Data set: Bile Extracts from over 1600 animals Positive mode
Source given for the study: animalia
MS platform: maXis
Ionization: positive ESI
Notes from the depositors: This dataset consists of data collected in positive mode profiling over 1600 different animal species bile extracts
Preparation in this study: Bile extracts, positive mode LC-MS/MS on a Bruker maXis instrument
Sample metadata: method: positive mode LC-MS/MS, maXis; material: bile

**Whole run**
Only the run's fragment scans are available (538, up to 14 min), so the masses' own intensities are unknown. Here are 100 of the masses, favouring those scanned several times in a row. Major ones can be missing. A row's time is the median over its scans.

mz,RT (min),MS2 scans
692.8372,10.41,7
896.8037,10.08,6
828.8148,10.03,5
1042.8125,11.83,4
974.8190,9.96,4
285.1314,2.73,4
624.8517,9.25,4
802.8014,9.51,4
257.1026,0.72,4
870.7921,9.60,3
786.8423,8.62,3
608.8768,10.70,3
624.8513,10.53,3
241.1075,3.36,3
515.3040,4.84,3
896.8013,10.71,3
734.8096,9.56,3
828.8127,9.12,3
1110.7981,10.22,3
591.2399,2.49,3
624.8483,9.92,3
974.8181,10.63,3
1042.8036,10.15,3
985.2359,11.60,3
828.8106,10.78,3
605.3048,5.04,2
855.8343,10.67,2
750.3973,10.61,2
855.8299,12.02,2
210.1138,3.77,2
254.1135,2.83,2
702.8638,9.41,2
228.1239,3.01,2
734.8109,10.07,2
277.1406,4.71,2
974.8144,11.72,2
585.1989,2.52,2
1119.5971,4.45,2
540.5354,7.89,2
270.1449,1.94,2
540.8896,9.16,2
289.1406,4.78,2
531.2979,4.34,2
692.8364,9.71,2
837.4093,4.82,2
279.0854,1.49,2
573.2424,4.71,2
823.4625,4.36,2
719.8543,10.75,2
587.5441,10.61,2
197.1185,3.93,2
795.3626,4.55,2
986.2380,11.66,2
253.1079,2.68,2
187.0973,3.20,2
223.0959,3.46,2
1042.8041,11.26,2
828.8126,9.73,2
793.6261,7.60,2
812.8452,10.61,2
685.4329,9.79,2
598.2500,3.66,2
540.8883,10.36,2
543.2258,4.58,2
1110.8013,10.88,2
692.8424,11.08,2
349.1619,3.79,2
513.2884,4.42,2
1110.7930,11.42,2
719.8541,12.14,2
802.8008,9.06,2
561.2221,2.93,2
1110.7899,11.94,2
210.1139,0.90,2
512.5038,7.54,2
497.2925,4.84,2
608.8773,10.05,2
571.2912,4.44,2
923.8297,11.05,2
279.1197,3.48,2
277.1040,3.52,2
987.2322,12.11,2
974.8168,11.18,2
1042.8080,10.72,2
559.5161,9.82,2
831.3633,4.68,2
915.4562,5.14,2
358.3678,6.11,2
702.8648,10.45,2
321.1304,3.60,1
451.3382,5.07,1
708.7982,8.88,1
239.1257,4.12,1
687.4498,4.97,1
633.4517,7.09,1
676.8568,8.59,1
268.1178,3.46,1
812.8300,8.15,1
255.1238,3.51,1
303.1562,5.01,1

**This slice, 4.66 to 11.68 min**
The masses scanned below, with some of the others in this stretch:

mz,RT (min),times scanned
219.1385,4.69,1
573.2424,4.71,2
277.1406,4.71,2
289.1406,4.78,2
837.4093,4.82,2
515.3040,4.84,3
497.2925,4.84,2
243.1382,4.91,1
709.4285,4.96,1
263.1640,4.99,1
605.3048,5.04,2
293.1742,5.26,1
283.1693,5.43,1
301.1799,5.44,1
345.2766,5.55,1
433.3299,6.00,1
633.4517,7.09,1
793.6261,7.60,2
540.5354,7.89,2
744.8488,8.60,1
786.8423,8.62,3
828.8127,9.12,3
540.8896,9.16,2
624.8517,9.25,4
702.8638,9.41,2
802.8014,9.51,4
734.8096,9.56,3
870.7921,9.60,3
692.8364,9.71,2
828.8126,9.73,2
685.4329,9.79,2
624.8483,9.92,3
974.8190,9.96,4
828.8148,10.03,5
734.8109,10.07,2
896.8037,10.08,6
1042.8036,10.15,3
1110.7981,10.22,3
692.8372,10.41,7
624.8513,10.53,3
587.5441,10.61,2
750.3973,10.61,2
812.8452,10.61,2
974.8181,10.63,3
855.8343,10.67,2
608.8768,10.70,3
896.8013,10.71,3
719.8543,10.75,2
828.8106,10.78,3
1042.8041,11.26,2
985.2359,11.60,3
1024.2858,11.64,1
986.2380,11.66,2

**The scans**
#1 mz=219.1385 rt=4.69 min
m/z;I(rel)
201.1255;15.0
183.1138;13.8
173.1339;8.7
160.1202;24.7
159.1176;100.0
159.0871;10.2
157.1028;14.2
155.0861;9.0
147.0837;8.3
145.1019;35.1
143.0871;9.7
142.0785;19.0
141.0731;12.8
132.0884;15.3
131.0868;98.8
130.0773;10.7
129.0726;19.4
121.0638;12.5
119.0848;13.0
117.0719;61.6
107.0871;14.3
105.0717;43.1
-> Tentative composition C14H19O2+. This ion alone may not settle the call.
Peak formulas, by exact mass:
201.1255 C14H17O+
159.1176 C12H15+
155.0861 C12H11+
145.1019 C11H13+
131.0868 C10H11+
121.0638 C8H9O+
119.0848 C9H11+

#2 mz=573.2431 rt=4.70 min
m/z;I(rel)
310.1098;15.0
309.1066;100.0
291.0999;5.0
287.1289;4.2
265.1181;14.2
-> Candidate ion formulas, none certain: C27H42O11P+, score 0.17. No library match.

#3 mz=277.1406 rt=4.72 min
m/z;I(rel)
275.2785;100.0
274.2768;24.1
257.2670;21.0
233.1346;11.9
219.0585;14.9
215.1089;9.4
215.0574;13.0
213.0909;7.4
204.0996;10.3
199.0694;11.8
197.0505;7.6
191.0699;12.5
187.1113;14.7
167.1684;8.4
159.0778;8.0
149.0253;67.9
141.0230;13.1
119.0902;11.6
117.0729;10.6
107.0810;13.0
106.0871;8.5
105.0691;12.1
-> Small ions: 106.0871 C4H12NO2+. No confident formula. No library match.

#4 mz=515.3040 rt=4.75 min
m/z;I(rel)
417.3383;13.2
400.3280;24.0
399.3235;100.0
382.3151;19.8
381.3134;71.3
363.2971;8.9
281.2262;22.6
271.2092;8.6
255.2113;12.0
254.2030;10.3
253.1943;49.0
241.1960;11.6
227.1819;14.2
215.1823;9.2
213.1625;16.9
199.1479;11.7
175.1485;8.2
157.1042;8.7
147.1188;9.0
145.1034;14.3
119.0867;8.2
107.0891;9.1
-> Composition C27H47O7S+; not identified further. Some main peaks are unassigned, so the spectrum may be mixed.

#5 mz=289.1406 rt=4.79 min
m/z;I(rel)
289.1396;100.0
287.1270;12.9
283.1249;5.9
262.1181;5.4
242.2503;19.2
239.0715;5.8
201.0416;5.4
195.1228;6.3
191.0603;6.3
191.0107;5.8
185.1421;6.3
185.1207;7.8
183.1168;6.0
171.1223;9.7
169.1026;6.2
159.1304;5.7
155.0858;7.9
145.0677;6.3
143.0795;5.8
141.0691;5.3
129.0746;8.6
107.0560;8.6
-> Composition C15H22NaO4+; not identified further. This ion alone may not settle the call.

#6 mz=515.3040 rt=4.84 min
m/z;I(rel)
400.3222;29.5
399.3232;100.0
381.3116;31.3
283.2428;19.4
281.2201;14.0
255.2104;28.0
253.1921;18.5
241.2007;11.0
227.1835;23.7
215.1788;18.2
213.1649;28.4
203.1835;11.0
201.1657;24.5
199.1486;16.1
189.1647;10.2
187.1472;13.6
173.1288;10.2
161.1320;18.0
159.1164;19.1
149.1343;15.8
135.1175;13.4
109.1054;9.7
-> Composition C27H47O7S+; not identified further. Class: Steroids and steroid derivatives.
Peak formulas, by exact mass:
255.2104 C19H27+
227.1835 C14H27S+
215.1788 C16H23+
203.1835 C12H27S+
201.1657 C12H25S+
199.1486 C15H19+
189.1647 C14H21+
187.1472 C14H19+
161.1320 C12H17+
159.1164 C12H15+
135.1175 C10H15+

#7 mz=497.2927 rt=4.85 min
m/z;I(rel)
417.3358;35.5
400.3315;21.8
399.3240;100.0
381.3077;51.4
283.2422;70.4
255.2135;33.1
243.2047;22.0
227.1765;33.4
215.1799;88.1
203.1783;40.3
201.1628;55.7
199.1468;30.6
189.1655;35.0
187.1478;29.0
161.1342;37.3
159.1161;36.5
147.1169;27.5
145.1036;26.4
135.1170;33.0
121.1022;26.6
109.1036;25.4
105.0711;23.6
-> Composition C27H45O6S+; not identified further. Class: Steroids and steroid derivatives. This scan alone may not settle the call.
Peak formulas, by exact mass:
417.3358 C27H45O3+
399.3240 C27H43O2+
255.2135 C16H31S+
215.1799 C16H23+
203.1783 C15H23+
201.1628 C15H21+
199.1468 C15H19+
189.1655 C11H25S+
187.1478 C14H19+
161.1342 C9H21S+
159.1161 C12H15+
147.1169 C11H15+
145.1036 C8H17S+
135.1170 C10H15+
121.1022 C9H13+
105.0711 C8H9+

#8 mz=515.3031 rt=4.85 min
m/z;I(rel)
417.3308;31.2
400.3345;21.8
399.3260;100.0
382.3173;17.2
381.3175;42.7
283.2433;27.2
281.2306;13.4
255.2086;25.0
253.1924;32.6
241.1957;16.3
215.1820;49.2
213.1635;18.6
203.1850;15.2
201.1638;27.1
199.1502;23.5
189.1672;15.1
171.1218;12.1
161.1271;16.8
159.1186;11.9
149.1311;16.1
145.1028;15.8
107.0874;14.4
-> Tentative composition C27H47O7S+. This ion alone may not settle the call.
Peak formulas, by exact mass:
399.3260 C24H47O2S+
381.3175 C24H45OS+
281.2306 C18H33S+
255.2086 C19H27+
253.1924 C19H25+
241.1957 C18H25+
215.1820 C13H27S+
213.1635 C16H21+
201.1638 C15H21+
199.1502 C12H23S+
189.1672 C11H25S+
159.1186 C9H19S+
149.1311 C11H17+
145.1028 C8H17S+

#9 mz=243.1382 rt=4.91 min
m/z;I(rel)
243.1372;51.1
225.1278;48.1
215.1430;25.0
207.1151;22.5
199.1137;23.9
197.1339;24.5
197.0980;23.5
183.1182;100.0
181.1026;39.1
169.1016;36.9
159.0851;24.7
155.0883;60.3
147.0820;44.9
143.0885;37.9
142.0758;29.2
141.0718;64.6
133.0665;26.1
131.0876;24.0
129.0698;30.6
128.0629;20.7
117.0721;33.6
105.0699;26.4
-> Composition C16H19O2+; not identified further.

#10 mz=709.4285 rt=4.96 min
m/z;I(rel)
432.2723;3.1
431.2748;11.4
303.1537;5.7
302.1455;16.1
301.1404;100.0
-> Candidate ion formulas, none certain: C35H66O12P+, score 0.12. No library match.

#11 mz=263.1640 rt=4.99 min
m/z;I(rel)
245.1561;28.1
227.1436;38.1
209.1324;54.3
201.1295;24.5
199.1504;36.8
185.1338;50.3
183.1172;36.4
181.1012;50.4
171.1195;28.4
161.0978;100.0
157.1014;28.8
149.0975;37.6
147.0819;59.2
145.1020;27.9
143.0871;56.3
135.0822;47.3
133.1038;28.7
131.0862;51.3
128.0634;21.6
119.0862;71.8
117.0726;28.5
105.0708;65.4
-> Composition C16H23O3+; not identified further.

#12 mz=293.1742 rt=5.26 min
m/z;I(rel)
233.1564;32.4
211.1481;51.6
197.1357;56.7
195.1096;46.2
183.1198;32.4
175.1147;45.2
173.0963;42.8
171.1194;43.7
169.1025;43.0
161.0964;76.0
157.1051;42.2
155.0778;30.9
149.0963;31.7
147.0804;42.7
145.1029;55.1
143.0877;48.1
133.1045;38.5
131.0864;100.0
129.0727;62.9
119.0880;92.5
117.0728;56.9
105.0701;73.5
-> C17H25O4+; most likely C17H24O4 as [M+H]+. No structure assigned. Some main peaks are unassigned, so the spectrum may be mixed.

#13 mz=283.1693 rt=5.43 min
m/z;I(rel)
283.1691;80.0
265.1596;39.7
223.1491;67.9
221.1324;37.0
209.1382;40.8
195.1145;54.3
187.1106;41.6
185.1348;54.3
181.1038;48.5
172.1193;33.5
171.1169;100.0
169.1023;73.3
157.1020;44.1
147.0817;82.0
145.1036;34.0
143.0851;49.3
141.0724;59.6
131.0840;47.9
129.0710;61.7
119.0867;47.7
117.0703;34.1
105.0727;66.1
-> Composition C19H23O2+; not identified further.
Peak formulas, by exact mass:
283.1691 C19H23O2+ precursor
265.1596 C19H21O+
223.1491 C17H19+
221.1324 C17H17+
187.1106 C13H15O+
171.1169 C13H15+
169.1023 C13H13+
157.1020 C12H13+
147.0817 C10H11O+
143.0851 C11H11+
131.0840 C10H11+
129.0710 C10H9+
119.0867 C9H11+
117.0703 C9H9+

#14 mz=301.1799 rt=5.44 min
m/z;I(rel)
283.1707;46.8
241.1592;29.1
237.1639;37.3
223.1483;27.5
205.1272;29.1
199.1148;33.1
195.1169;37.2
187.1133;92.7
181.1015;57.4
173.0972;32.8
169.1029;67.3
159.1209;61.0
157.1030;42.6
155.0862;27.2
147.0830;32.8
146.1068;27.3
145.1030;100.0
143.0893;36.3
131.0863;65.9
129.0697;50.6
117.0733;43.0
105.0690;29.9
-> Tentative composition C19H25O3+.
Peak formulas, by exact mass:
283.1707 C19H23O2+
241.1592 C17H21O+
237.1639 C18H21+
223.1483 C17H19+
195.1169 C15H15+
187.1133 C13H15O+
181.1015 C14H13+
173.0972 C12H13O+
155.0862 C12H11+
131.0863 C10H11+
129.0697 C10H9+
105.0690 C8H9+

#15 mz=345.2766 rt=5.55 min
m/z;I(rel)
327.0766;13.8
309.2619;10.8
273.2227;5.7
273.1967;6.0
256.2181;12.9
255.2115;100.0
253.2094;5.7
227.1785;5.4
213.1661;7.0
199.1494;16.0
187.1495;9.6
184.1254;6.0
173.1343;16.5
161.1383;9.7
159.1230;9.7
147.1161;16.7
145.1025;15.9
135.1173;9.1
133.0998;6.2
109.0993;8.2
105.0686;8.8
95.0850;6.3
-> Composition C23H37O2+; not identified further. Class: Steroids and steroid derivatives.
Candidates for C23H36O2 [M+H]+, with the chance of each:
CC(=O)C(C)C1CCC2C3CC=C4CC(O)CCC4(C)C3CCC12C, p=0.39
C=C=CC(O)C1CCC2C3CCC4CC(O)CCC4(C)C3CCC12C, p=0.04
CC(=O)C(C)C1CCC2C3CCC4C(CCC5(O)CC45)C3CCC12C, p=0.04
CC(C1CO1)C1CCC2C3CC=C4CC(O)CCC4(C)C3CCC12C, p=0.04
other, p=0.49
Peak formulas, by exact mass:
273.2227 C19H29O+
255.2115 C19H27+
227.1785 C17H23+
199.1494 C15H19+
187.1495 C14H19+
147.1161 C11H15+
145.1025 C11H13+
135.1173 C10H15+
133.0998 C10H13+
105.0686 C8H9+
95.0850 C7H11+

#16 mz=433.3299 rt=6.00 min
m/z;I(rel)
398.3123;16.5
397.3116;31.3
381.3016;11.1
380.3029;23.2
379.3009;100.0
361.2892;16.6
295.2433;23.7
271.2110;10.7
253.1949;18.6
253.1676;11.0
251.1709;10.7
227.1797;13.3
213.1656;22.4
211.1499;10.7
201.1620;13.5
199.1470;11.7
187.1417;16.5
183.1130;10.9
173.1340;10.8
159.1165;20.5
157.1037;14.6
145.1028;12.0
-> Composition C27H45O4+; not identified further.

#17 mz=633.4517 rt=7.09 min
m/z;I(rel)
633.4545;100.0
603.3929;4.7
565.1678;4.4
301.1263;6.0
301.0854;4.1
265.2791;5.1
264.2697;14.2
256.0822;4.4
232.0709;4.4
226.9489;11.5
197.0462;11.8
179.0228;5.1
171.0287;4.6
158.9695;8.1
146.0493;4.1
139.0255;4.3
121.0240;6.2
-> Tentative composition C32H66NaO10+. This ion alone may not settle the call.

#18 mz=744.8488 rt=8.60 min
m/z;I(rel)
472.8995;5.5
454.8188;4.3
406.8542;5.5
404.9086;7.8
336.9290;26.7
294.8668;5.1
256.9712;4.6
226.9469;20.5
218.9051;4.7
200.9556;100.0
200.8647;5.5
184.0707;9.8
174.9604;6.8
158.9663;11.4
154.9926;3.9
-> Probably not a sample metabolite as such: salt cluster ion, C8H13O22PNa11+.

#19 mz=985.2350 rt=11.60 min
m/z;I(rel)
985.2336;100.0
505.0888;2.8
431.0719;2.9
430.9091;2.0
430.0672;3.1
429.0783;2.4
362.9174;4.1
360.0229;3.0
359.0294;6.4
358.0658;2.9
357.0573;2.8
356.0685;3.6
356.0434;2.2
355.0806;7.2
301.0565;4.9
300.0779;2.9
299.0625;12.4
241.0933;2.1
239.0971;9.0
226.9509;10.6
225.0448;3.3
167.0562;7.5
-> Likely siloxane background ion. This scan alone may not settle the call.

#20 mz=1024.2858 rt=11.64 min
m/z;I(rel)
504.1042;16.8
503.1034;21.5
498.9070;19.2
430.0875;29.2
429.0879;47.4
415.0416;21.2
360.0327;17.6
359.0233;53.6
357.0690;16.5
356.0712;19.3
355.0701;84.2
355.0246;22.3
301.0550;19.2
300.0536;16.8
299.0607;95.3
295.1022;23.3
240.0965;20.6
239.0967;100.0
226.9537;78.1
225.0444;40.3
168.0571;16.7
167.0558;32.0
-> Likely siloxane background ion.

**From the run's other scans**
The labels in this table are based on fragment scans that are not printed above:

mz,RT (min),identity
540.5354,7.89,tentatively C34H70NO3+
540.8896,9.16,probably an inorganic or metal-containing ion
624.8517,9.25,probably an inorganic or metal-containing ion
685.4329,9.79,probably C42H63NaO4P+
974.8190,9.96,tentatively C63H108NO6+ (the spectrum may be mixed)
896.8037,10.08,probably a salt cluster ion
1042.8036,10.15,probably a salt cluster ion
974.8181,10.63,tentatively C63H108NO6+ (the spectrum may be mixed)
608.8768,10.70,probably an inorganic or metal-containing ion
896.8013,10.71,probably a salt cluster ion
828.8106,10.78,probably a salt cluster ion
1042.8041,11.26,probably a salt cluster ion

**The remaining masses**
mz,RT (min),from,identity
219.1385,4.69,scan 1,tentatively C14H19O2+
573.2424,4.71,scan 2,unlabelled
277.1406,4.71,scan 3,unlabelled
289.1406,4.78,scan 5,probably C15H22NaO4+
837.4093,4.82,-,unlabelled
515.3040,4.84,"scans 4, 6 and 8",probably C27H47O7S+ (the spectrum may be mixed)
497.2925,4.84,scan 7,probably C27H45O6S+
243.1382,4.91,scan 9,probably C16H19O2+
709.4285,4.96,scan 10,unlabelled
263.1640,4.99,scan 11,probably C16H23O3+
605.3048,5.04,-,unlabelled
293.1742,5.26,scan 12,probably C17H24O4 [M+H]+ (the spectrum may be mixed)
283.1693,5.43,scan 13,C19H23O2+
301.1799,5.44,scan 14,tentatively C19H25O3+
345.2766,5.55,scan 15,C23H37O2+
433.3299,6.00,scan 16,probably C27H45O4+
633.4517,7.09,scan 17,tentatively C32H66NaO10+
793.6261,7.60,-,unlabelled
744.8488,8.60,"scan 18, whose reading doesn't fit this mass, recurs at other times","unlabelled (perhaps background, or a peak's tail)"
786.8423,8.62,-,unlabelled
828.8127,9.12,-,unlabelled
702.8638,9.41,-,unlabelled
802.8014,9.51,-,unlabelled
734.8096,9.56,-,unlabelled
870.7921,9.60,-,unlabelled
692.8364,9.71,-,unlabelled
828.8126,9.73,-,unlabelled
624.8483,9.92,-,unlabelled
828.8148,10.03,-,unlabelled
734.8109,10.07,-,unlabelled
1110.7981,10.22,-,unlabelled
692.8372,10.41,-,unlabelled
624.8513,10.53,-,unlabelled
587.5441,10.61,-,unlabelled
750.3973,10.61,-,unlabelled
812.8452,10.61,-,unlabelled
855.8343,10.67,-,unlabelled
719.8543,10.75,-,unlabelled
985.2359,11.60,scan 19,probably a siloxane background ion
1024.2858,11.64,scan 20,probably a siloxane background ion
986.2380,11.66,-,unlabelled